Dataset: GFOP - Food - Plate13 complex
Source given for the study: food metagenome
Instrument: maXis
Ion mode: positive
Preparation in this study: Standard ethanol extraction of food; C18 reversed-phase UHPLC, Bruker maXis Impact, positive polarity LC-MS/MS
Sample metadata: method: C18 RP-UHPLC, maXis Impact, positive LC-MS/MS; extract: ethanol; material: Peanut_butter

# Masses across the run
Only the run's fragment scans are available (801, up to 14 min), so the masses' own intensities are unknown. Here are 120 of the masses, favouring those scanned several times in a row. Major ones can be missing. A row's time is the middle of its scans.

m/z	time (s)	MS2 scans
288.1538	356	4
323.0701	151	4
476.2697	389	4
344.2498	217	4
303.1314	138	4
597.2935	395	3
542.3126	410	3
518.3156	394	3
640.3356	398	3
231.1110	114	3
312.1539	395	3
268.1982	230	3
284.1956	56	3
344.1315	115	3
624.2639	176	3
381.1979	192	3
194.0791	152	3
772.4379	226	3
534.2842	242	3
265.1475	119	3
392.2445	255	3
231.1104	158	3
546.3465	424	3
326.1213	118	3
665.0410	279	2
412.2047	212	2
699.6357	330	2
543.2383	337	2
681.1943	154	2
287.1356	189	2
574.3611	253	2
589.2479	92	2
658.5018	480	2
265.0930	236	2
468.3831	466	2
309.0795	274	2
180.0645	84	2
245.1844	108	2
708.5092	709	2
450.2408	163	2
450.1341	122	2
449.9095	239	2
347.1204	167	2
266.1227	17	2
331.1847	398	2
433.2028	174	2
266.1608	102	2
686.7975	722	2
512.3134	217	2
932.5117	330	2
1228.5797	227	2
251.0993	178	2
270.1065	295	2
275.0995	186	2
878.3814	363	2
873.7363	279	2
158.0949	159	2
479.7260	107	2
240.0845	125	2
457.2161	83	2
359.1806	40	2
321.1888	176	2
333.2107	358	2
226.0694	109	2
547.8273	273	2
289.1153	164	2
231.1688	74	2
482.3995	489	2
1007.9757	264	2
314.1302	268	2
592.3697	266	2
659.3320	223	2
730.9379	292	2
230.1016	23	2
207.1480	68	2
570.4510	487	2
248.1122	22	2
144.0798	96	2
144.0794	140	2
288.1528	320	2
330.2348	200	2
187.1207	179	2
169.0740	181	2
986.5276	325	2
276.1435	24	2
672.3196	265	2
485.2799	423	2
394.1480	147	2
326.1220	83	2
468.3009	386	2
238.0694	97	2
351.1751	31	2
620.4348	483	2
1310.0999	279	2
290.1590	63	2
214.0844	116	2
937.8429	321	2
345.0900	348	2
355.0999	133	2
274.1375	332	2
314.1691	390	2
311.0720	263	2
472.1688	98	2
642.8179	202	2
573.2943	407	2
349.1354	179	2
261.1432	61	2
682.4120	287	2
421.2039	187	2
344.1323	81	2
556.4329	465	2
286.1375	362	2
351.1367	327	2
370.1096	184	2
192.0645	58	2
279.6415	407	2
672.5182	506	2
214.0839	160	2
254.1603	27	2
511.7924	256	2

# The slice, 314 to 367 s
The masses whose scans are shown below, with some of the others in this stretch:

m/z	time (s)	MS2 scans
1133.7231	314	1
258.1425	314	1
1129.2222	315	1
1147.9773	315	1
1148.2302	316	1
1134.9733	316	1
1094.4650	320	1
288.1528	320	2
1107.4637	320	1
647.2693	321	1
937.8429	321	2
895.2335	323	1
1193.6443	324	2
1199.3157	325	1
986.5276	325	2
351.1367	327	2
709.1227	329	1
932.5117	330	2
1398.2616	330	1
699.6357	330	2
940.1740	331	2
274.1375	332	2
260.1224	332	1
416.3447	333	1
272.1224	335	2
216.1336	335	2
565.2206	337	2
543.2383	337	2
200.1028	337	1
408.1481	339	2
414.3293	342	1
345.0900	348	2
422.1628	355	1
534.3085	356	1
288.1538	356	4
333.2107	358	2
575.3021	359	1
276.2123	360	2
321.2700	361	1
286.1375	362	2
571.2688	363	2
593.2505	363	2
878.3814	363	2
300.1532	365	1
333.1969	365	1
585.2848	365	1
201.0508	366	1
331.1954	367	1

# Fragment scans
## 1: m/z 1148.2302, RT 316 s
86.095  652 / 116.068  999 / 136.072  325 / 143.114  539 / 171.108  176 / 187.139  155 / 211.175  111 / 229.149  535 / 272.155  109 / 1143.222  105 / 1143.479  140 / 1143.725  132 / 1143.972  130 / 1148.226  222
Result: Small ions: 86.095 C5H12N+. Possible markers: 86.095 (leucine or isoleucine immonium). Formula: undetermined. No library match.

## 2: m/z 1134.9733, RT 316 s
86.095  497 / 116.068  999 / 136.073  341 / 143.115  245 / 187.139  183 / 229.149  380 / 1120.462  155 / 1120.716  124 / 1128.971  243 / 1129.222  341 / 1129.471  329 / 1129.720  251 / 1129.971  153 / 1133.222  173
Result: Small ions: 86.095 C5H12N+. Possible markers: 86.095 (leucine or isoleucine immonium). Formula: undetermined. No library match.

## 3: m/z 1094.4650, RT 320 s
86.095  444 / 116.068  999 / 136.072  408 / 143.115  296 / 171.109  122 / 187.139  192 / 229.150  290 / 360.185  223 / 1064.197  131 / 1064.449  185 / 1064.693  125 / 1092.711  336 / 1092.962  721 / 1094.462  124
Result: Neutral losses: CH2O to 1064.449. Small ions: 116.068 C5H10NO2+, 86.095 C5H12N+. Possible markers: 86.095 (leucine or isoleucine immonium). Formula: undetermined. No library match.

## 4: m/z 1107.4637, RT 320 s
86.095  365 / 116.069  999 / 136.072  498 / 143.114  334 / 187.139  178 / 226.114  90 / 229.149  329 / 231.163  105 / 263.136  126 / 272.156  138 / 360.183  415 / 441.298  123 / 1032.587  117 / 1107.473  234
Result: Small ions: 116.069 C5H10NO2+, 86.095 C5H12N+. Possible markers: 86.095 (leucine or isoleucine immonium). Formula: undetermined. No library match.

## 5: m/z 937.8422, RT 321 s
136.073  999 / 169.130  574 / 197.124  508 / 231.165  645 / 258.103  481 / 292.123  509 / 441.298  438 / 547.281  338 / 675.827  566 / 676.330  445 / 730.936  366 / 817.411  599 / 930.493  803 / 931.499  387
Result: Formula: undetermined. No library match.

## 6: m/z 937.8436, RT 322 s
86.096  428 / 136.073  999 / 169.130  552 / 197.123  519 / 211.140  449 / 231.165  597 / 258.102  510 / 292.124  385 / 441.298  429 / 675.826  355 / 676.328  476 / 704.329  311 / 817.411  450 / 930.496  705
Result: Small ions: 86.096 C5H12N+. Possible markers: 86.096 (leucine or isoleucine immonium). Formula: undetermined. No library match.

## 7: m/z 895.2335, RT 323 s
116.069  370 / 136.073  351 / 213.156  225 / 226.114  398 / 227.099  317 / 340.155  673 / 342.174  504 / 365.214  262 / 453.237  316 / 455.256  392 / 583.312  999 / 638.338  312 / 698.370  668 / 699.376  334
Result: Small ions: 116.069 C5H10NO2+. Formula: undetermined. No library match.

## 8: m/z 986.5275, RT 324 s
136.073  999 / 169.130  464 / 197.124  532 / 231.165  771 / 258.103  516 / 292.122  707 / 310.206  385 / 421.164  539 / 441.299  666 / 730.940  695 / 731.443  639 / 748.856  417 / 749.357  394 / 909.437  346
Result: Formula: undetermined. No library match.

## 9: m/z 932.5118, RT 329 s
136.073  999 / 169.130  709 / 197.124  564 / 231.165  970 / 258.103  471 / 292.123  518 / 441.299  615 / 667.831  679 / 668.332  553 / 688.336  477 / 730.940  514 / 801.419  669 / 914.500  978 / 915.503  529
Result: Neutral losses: H2O to 914.500. Formula: undetermined. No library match.

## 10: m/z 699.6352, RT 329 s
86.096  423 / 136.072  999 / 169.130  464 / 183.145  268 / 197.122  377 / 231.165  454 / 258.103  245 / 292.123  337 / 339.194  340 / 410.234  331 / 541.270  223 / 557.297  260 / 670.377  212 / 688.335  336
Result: Small ions: 86.096 C5H12N+. Possible markers: 86.096 (leucine or isoleucine immonium). Formula: undetermined. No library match.

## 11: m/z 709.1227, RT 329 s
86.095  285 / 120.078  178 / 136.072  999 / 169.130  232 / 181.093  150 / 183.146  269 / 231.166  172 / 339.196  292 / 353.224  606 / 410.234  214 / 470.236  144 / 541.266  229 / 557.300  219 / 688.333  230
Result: Small ions: 86.095 C5H12N+. Possible markers: 86.095 (leucine or isoleucine immonium). Formula: undetermined. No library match.

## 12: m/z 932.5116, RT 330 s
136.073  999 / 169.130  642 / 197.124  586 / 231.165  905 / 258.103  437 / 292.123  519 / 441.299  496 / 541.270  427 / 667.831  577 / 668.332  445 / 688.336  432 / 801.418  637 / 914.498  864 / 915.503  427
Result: Neutral losses: H2O to 914.498. Formula: undetermined. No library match.

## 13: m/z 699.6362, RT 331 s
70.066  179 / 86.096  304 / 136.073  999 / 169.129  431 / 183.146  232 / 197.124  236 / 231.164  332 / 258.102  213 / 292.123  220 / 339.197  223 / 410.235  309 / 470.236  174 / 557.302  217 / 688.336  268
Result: Small ions: 86.096 C5H12N+, 70.066 C4H8N+. Possible markers: 86.096 (leucine or isoleucine immonium), 70.066 (proline immonium). Formula: undetermined. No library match.

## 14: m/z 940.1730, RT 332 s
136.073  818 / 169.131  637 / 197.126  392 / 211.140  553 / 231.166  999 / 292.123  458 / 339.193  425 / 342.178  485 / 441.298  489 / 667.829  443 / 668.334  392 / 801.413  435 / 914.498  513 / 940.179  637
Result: Formula: undetermined. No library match.

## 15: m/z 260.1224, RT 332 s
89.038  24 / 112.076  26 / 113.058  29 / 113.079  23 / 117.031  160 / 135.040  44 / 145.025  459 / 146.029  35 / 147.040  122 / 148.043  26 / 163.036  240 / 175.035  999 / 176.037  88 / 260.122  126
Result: Best ion formula, uncertain: C13H19NNaO3+. Another ion of the same compound would help confirm this. Confidence 0.83.
Peak formulas, by exact mass:
135.040 C6H8NaO2+
145.025 C7H6NaO2+
147.040 C7H8NaO2+
163.036 C7H8NaO3+ (loss of C6H11N)
175.035 C8H8NaO3+ (loss of C5H11N)
260.122 precursor

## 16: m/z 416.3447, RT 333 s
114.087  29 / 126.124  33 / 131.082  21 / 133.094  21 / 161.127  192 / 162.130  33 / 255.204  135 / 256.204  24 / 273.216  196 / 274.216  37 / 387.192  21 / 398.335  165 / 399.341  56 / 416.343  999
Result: Best formula C22H45N3O4 as [M+H]+; not identified further.
Peak formulas, by exact mass:
131.082 C5H11N2O2+
161.127 C7H17N2O2+
255.204 C14H27N2O2+
273.216 C14H29N2O3+
398.335 C22H44N3O3+ (loss of H2O)
416.343 precursor

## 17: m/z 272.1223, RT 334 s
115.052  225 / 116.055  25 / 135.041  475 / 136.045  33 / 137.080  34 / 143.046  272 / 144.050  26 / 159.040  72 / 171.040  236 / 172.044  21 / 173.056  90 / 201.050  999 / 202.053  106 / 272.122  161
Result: Ranked ion formulas (unconfirmed): C11H18N3O5+ 0.33. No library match.

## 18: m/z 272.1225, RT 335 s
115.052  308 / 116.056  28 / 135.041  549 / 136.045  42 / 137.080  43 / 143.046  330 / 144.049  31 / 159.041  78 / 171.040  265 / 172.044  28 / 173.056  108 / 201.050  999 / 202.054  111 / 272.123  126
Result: Ranked ion formulas (unconfirmed): C11H18N3O5+ 0.32. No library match.

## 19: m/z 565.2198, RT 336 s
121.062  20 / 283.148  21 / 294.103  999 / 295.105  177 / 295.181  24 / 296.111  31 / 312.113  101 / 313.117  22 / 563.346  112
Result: Best ion formula, uncertain: C32H34N2NaO6+. Confidence 0.88.

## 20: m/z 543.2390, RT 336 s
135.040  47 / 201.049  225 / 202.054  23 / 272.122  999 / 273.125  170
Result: The ion is C32H35N2O6+. Confidence 1.00. Class: Benzodioxoles.
Peak formulas, by exact mass:
135.040 C3H7N2O4+
201.049 C7H9N2O5+

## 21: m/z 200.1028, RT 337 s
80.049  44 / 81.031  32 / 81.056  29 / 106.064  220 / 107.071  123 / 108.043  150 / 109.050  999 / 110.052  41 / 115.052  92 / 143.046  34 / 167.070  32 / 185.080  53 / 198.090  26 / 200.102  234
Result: [M+H]+ of C13H13NO; a weak lead is 3-(4-methylanilino)phenol, Cc1ccc(Nc2cccc(O)c2)cc1 or something close to it. Confidence 0.50. Class: Benzene and substituted derivatives.
Peak formulas, by exact mass:
80.049 C5H6N+
106.064 C7H8N+ (loss of C6H6O)
108.043 C6H6NO+ (loss of C7H8)
115.052 C9H7+ (loss of C4H7NO)

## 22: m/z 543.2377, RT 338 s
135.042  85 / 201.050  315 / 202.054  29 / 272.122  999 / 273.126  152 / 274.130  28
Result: The ion is C32H35N2O6+. Confidence 1.00. Class: Benzodioxoles.
Peak formulas, by exact mass:
135.042 C8H7O2+
201.050 C7H9N2O5+

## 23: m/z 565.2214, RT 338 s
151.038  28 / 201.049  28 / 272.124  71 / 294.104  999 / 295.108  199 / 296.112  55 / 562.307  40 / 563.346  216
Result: Best ion formula, uncertain: C32H34N2NaO6+. Confidence 0.88.

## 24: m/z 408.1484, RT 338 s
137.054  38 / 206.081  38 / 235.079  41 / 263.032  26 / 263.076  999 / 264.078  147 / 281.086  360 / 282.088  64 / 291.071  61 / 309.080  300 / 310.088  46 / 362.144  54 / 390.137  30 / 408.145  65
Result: Likely formula C22H21N3O5 ([M+H]+, ion C22H22N3O5+). Confidence 0.94.
Chance of each structure for C22H21N3O5 [M+H]+:
0.23 CC(C)C(NC(=O)c1cc2c([nH]c3ccccc32)c(-c2ccc(CO)o2)n1)C(=O)O (in silico)
0.77 something else
Peak formulas, by exact mass:
310.088 C21H12NO2+

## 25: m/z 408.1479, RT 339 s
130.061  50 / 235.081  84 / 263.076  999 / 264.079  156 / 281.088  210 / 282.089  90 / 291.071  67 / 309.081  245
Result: Likely formula C22H21N3O5 ([M+H]+, ion C22H22N3O5+). Confidence 0.93.
Chance of each structure for C22H21N3O5 [M+H]+:
0.23 CC(C)C(NC(=O)c1cc2c([nH]c3ccccc32)c(-c2ccc(CO)o2)n1)C(=O)O (in silico)
0.77 something else
Peak formulas, by exact mass:
130.061 C4H8N3O2+
281.088 C16H13N2O3+

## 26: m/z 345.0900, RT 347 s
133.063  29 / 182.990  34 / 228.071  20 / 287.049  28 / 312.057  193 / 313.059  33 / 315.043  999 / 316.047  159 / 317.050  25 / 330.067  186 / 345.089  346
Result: Ranked ion formulas (unconfirmed): C17H17N2O4S+ 0.14. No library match.

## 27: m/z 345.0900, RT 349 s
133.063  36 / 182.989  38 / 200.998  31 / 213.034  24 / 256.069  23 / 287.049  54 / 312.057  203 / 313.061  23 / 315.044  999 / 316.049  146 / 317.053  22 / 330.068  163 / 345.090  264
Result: Ranked ion formulas (unconfirmed): C13H17N2O9+ 0.61. The first would be C13H16N2O9 as [M+H]+. Assuming C13H17N2O9+: fragment formulas: 315.044 C11H11N2O9+, 287.049 C10H11N2O8+. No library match.

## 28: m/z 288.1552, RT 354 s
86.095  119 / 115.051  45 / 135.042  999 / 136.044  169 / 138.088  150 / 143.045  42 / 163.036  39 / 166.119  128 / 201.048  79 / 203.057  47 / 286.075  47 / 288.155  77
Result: [M+H]+ of C17H21NO3; best candidate, uncertain: Piperanine, O=C(C=CCCc1ccc2c(c1)OCO2)N1CCCCC1. This scan alone may not settle the call. Confidence 0.68.
Chance of each structure for C17H21NO3 [M+H]+:
0.68 Piperanine, O=C(C=CCCc1ccc2c(c1)OCO2)N1CCCCC1
0.32 something else
Peak formulas, by exact mass:
86.095 C5H12N+
135.042 C8H7O2+
288.155 precursor

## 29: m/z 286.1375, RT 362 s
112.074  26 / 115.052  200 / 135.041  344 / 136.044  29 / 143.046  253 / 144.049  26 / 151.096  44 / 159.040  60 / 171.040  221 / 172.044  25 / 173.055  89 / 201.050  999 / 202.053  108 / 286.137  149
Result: Ranked ion formulas (unconfirmed): C12H20N3O5+ 0.46. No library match.

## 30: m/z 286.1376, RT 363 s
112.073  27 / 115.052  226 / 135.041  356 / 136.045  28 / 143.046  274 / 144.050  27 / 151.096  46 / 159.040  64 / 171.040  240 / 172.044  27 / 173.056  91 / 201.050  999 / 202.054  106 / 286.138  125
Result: Ranked ion formulas (unconfirmed): C12H20N3O5+ 0.49. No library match.

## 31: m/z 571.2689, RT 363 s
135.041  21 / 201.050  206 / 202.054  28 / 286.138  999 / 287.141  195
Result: The ion is C34H39N2O6+. Confidence 1.00.
Peak formulas, by exact mass:
201.050 C7H9N2O5+

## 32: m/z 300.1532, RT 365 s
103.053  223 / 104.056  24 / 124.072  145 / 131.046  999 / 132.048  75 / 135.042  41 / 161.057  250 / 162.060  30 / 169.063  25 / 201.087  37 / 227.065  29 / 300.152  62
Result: Ranked ion formulas (unconfirmed): C13H22N3O5+ 0.30. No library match.

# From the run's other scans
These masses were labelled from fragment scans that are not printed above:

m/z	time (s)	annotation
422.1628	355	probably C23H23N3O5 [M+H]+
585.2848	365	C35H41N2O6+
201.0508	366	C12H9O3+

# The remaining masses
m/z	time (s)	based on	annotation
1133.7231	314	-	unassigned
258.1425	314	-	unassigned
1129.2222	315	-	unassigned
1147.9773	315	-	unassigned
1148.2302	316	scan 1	unassigned
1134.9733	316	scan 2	unassigned
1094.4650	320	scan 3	unassigned
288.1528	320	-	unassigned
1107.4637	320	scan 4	unassigned
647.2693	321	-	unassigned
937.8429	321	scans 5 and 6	unassigned
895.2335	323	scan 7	unassigned
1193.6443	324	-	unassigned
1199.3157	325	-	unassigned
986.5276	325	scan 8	unassigned
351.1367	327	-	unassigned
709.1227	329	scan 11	unassigned
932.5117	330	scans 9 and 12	unassigned
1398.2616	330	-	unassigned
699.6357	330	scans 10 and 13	unassigned
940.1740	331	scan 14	unassigned
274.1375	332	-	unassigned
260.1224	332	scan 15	tentatively C13H19NNaO3+
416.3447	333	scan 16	probably C22H45N3O4 [M+H]+
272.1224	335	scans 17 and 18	unassigned
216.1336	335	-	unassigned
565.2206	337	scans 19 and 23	tentatively C32H34N2NaO6+
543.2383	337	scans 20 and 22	C32H35N2O6+
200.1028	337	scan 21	tentatively 3-(4-methylanilino)phenol or an isomer, C13H13NO [M+H]+
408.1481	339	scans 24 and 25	probably C22H21N3O5 [M+H]+
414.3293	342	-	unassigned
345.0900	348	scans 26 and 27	unassigned
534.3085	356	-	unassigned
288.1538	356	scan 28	tentatively Piperanine, C17H21NO3 [M+H]+
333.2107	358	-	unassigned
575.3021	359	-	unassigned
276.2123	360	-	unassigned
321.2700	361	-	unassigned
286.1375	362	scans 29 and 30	unassigned
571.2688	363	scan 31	C34H39N2O6+
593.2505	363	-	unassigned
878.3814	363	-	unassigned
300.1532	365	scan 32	unassigned
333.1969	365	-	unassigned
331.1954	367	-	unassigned